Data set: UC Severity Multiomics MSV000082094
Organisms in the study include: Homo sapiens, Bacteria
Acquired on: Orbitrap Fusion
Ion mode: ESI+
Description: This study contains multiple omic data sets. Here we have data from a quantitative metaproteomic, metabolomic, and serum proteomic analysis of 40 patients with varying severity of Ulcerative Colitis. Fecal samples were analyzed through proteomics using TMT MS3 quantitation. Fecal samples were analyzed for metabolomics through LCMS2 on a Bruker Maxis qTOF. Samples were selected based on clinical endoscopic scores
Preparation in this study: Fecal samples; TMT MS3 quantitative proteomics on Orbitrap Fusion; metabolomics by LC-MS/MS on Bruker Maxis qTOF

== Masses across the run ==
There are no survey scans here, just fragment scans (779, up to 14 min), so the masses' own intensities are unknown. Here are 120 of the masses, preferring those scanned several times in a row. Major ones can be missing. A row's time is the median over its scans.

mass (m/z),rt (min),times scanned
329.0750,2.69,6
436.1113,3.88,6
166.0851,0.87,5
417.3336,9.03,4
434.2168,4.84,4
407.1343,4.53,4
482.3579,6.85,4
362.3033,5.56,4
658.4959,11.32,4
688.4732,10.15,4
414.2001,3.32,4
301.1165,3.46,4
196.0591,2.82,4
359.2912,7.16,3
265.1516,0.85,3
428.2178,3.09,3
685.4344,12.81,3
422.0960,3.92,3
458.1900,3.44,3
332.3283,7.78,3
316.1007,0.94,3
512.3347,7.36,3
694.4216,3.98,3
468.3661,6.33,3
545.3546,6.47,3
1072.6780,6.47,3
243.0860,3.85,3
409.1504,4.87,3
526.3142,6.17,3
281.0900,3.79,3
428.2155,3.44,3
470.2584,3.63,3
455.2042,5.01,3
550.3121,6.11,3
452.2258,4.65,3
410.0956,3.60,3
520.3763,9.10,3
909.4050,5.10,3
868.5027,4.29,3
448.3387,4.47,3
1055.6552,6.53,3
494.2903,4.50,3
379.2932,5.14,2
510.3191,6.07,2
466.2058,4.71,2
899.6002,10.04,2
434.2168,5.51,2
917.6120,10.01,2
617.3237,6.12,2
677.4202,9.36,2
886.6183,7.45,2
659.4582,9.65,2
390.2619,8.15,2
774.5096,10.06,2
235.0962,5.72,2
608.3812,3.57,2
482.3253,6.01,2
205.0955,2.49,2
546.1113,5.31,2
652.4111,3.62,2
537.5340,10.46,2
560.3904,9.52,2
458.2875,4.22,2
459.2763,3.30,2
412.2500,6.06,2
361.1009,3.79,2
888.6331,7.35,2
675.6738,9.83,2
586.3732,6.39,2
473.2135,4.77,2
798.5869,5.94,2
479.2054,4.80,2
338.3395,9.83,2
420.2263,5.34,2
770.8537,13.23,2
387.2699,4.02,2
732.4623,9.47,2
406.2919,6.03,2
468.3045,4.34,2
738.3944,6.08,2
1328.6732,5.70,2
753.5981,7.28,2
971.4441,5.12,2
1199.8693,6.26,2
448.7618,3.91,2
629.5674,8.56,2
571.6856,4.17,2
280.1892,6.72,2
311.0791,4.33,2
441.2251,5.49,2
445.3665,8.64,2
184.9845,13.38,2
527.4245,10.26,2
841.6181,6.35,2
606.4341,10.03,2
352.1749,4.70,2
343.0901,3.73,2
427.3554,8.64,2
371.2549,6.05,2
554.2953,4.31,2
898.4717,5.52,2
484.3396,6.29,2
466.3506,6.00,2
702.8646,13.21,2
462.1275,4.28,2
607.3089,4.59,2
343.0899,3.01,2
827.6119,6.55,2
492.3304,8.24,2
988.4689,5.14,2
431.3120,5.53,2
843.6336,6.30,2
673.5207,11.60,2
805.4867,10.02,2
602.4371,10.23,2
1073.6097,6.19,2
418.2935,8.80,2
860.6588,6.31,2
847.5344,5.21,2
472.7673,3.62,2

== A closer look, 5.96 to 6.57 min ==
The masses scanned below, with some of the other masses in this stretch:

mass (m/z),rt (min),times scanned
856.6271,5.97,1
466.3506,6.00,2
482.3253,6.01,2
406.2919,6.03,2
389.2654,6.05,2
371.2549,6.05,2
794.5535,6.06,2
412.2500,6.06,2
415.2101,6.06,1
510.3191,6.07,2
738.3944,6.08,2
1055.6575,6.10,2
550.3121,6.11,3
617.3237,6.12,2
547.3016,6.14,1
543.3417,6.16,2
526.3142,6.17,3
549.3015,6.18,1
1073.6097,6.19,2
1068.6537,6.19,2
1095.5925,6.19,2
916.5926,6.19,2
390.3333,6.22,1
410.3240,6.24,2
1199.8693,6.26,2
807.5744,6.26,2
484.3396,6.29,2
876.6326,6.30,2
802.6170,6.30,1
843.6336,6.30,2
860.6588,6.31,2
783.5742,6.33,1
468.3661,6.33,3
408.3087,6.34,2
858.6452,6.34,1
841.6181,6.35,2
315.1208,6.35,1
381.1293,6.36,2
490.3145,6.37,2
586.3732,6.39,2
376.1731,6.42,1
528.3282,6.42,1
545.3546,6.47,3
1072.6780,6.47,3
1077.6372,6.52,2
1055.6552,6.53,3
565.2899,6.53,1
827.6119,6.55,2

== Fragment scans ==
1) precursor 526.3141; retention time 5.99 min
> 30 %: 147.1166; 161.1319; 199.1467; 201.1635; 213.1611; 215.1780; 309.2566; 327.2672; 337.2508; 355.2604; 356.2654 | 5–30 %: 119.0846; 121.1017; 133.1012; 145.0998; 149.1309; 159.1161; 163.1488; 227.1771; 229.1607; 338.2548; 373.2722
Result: Ion C28H48NO6S+; neutral C28H47NO6S, RDBE 6; structure open.

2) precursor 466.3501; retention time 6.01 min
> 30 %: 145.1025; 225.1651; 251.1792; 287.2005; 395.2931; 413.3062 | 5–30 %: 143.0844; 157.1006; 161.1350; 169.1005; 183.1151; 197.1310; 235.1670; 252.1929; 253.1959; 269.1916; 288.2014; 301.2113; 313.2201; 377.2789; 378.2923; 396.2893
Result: Likely formula C27H44O5 ([M+NH4]+, ion C27H48NO5+). Class: Steroids and steroid derivatives.
Chance of each structure for C27H44O5 [M+NH4]+:
- CC(=CCCC(C)C1CCC2C3C(O)CC4CC(O)CCC4(C)C3CC(O)C12C)C(=O)O 0.23
- C=CCC1C(O)C2C(CC(O)C3(C)C(C(C)CCC(=O)O)CCC23)C2(C)CCC(O)CC12 0.04
- C=CCC1CC(O)CC2CC(O)C3C(CC(O)C4(C)C(C(C)CCC(=O)O)CCC34)C12C 0.03
- other 0.70

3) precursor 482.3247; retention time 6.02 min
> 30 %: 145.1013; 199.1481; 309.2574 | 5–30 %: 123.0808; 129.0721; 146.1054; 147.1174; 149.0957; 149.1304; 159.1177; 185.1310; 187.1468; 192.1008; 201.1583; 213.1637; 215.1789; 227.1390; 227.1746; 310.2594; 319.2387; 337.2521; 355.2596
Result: Likely formula C30H43NO4 ([M+H]+, ion C30H44NO4+). Class: Steroids and steroid derivatives.
Chance of each structure for C30H43NO4 [M+H]+:
- CC(CCC(=O)Nc1ccccc1O)C1CCC2C3CCC4CC(O)CCC4(C)C3CC(=O)C12C (in silico) 0.07
- CC(CCC(=O)Nc1ccc(O)cc1)C1CCC2C3CCC4CC(O)CCC4(C)C3CC(=O)C12C (in silico) 0.06
- other 0.87

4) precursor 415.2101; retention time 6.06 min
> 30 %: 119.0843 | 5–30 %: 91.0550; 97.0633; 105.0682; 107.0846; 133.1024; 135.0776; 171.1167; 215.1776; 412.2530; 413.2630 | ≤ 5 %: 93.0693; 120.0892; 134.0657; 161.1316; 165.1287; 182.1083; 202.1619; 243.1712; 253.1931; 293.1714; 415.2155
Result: Tentative composition C24H31O6+.

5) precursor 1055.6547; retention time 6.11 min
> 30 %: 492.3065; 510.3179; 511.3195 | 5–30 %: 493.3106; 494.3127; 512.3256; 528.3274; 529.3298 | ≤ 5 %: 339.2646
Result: Ion formula C62H91N2O12+; adduct and structure open.

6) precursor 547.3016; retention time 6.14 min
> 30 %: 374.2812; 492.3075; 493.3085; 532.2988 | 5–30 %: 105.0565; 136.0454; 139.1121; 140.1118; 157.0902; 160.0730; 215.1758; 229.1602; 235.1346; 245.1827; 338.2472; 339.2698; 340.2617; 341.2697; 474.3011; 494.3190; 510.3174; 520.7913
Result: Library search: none. No confident formula. Low-mass fragments fit 139.1121 C9H15O+.

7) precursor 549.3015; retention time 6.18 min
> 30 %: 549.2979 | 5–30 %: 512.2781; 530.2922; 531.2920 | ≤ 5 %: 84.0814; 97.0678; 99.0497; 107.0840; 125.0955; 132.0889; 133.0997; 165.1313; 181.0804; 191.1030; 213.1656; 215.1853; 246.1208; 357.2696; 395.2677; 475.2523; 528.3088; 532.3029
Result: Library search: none. No confident formula. Losses from the precursor: H2O to 531.2920. Low-mass fragments fit 84.0814 C5H10N+.

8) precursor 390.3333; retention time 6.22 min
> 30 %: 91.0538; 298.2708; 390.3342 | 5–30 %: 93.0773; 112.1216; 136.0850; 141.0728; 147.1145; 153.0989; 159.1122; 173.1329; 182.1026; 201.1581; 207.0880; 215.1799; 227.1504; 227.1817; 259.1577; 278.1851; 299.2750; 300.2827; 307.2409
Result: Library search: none. Ranked ion formulas (unconfirmed): C25H44NO2+, score 0.42. Low-mass fragments fit 173.1329 C13H17+, 91.0538 C7H7+.

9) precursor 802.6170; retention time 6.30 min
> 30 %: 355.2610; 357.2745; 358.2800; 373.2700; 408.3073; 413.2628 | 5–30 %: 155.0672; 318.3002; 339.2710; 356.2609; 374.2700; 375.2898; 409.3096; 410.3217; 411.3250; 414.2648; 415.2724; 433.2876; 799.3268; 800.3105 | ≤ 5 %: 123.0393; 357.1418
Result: Ion formula C48H84NO8+; adduct and structure open. Another ion of the same compound would help confirm this.

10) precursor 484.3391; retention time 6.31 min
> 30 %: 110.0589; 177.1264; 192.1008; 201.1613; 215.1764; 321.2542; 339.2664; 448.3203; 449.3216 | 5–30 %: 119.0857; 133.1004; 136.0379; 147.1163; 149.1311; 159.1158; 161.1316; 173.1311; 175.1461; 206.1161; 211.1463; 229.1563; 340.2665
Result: Likely formula C30H45NO4 ([M+H]+, ion C30H46NO4+). Class: Steroids and steroid derivatives.
Chance of each structure for C30H45NO4 [M+H]+:
- CC(CCC(=O)Nc1ccccc1O)C1CCC2C3CCC4CC(O)CCC4(C)C3CC(O)C12C (in silico) 0.13
- other 0.87

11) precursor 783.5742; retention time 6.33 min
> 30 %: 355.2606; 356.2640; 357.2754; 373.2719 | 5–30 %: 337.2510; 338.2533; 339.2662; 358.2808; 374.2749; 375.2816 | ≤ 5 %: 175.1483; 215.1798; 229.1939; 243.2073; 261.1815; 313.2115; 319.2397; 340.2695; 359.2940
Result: [M+H]+ of C48H78O8; a weak lead is CC(CCC(=O)O)C1CCC2C3C(O)CC4CC(OC(=O)CCC(C)C5CCC6C7C(O)CC8CC(O)CCC8(C)C7CC(O)C56C)CCC4(C)C3CCC12C or something close to it.
Chance of each structure for C48H78O8 [M+H]+:
- CC(CCC(=O)O)C1CCC2C3C(O)CC4CC(OC(=O)CCC(C)C5CCC6C7C(O)CC8CC(O)CCC8(C)C7CC(O)C56C)CCC4(C)C3CCC12C 0.24
- CC(CCC(=O)OC1CCC2(C)C(C1)CC(O)C1C2CC(O)C2(C)C(C(C)CCC(=O)O)CCC12)C1CCC2C3CCC4CC(O)CCC4(C)C3CC(O)C12C 0.12
- CC(CCC(=O)OC1CCC2(C)C(C1)CC(O)C1C2CC(O)C2(C)C(C(C)CCC(=O)O)CCC12)C1CCC2C3C(O)CC4CC(O)CCC4(C)C3CCC12C 0.07
- other 0.57

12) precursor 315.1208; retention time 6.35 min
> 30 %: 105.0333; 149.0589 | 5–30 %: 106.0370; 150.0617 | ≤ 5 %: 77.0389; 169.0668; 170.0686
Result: Likely Diethylene glycol dibenzoate, O=C(OCCOCCOC(=O)c1ccccc1)c1ccccc1 (C18H18O5, [M+H]+).
Chance of each structure for C18H18O5 [M+H]+:
- Diethylene glycol dibenzoate, O=C(OCCOCCOC(=O)c1ccccc1)c1ccccc1 0.82
- other 0.18

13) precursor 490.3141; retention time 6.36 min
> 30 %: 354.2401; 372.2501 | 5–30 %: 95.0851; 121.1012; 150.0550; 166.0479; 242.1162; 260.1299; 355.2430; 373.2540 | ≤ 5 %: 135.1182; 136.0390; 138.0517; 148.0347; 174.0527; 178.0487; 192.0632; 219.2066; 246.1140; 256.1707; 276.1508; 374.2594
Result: Likely formula C28H43NO6 ([M+H]+, ion C28H44NO6+).

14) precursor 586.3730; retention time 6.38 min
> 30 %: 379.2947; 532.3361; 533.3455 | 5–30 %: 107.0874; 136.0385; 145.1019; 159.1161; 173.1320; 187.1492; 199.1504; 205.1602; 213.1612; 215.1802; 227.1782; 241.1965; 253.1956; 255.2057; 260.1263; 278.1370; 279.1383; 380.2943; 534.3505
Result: Tentative composition C34H52NO7+.

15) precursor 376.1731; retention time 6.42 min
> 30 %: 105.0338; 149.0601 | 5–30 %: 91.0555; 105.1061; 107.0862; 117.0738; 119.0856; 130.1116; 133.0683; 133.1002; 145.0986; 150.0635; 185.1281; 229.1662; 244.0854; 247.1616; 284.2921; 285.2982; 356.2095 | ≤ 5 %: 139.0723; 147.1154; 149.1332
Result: Tentative composition C20H26NO6+.

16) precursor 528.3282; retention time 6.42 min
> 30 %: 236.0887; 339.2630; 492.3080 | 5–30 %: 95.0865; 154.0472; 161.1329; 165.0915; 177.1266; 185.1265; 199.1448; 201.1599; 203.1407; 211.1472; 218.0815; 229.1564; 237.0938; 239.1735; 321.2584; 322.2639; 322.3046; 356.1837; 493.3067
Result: Likely formula C31H45NO6 ([M+H]+, ion C31H46NO6+). Class: Steroids and steroid derivatives.
Chance of each structure for C31H45NO6 [M+H]+:
- CC(CCC(=O)Nc1ccc(O)c(C(=O)O)c1)C1CCC2C3CCC4CC(O)CCC4(C)C3CC(O)C12C (in silico) 0.18
- CC(CCC(=O)Nc1ccc(O)c(C(=O)O)c1)C1CCC2C3C(O)CC4CC(O)CCC4(C)C3CCC12C 0.06
- other 0.76

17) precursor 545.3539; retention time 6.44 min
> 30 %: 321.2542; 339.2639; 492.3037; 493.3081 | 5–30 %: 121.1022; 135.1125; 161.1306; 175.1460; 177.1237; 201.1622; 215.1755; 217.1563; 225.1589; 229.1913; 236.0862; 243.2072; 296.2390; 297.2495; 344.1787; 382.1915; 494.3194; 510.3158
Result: Appears at about the same time as scan 16, and together they fit one molecule, C31H45NO6, as [M+H]+ there and [M+NH4]+ here. The ion is then C31H49N2O6+.
Chance of each structure for C31H45NO6 [M+NH4]+:
- CC(CCC(=O)Nc1ccc(O)c(C(=O)O)c1)C1CCC2C3C(O)CC4CC(O)CCC4(C)C3CCC12C 0.12
- CC(CCC(=O)Nc1ccc(O)c(C(=O)O)c1)C1CCC2C3CCC4CC(O)CCC4(C)C3CC(O)C12C (in silico) 0.07
- CC(CCC(=O)O)C1CCC2C3C(OC(=O)c4cc(N)ccc4O)CC4CC(O)CCC4(C)C3CCC12C 0.04
- CC(CCC(=O)O)C1CCC2C3C(O)CC4CC(OC(=O)c5cc(N)ccc5O)CCC4(C)C3CCC12C 0.03
- other 0.74

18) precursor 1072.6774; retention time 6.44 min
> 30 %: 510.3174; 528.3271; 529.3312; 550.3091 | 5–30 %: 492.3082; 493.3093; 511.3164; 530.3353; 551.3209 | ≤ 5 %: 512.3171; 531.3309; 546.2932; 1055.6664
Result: Comes out with scan 16, and the two masses fit one molecule, C31H45NO6, as [M+H]+ there and [2M+NH4]+ here. So this ion is probably C62H94N3O12+.

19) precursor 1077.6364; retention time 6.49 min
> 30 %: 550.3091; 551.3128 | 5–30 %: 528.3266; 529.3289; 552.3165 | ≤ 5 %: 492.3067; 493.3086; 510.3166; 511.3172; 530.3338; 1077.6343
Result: Tentative composition C62H90N2NaO12+. Some main peaks are unassigned, so the spectrum may be mixed.

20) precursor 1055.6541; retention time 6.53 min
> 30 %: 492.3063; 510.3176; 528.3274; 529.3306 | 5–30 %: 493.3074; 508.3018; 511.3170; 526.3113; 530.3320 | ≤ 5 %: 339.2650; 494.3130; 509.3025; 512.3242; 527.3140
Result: Tentative composition C62H91N2O12+.

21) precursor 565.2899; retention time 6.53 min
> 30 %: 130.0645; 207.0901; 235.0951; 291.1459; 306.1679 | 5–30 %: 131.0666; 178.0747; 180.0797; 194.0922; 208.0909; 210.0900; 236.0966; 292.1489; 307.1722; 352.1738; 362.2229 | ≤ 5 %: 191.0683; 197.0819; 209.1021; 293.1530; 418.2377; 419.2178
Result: Likely formula C33H36N6O3 ([M+H]+, ion C33H37N6O3+). Class: Carboxylic acids and derivatives.
Chance of each structure for C33H36N6O3 [M+H]+:
- CCCCC(=O)N(Cc1ccc(-c2ccccc2-c2nn[nH]n2)cc1)C(C(=O)OCc1c[nH]c2ccccc12)C(C)C (in silico) 0.14
- other 0.86

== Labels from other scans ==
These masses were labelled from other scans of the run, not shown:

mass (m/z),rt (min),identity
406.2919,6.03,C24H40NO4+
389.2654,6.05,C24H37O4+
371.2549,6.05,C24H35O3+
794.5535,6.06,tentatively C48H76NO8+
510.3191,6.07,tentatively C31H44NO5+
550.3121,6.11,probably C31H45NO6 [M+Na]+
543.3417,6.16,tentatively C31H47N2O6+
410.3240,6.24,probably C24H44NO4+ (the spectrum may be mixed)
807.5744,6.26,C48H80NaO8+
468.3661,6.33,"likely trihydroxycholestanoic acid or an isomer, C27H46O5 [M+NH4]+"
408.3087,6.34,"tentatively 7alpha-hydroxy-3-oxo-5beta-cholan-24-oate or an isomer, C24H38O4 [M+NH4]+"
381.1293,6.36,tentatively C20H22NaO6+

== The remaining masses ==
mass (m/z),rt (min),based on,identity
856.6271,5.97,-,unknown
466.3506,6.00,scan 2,probably C27H44O5 [M+NH4]+
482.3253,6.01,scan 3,probably C30H43NO4 [M+H]+
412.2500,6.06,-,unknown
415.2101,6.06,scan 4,tentatively C24H31O6+
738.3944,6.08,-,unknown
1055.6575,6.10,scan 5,C62H91N2O12+
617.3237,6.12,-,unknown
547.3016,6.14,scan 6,unknown
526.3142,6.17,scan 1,C28H48NO6S+
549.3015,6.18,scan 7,unknown
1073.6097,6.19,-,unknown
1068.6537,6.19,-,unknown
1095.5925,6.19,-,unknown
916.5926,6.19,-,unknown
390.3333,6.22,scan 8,unknown
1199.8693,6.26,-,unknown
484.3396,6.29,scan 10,probably C30H45NO4 [M+H]+
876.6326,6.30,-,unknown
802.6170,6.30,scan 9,probably C48H84NO8+
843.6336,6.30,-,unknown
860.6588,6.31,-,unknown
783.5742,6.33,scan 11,"tentatively CC(CCC(=O)O)C1CCC2C3C(O)CC4CC(OC(=O)CCC(C)C5CCC6C7C(O)CC8CC(O)CCC8(C)C7CC(O)C56C)CCC4(C)C3CCC12C or an isomer, C48H78O8 [M+H]+"
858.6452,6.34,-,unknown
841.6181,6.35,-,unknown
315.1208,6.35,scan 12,"likely Diethylene glycol dibenzoate, C18H18O5 [M+H]+, usually a lab contaminant"
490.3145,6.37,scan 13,probably C28H43NO6 [M+H]+
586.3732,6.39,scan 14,tentatively C34H52NO7+
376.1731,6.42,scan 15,tentatively C20H26NO6+
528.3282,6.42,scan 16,probably C31H45NO6 [M+H]+
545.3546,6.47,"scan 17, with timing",probably [M+NH4]+ of the molecule that gives 528.3282 (C31H45NO6)
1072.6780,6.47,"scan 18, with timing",probably [2M+NH4]+ of the molecule that gives 528.3282 (C31H45NO6)
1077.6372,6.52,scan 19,tentatively C62H90N2NaO12+ (the spectrum may be mixed)
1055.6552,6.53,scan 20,tentatively C62H91N2O12+
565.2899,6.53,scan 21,probably C33H36N6O3 [M+H]+
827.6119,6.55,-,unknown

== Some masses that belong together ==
- At 6.42 min, 3 masses probably come from one molecule, C31H45NO6: 528.3282 [M+H]+, 545.3546 [M+NH4]+ and 1072.6780 [2M+NH4]+.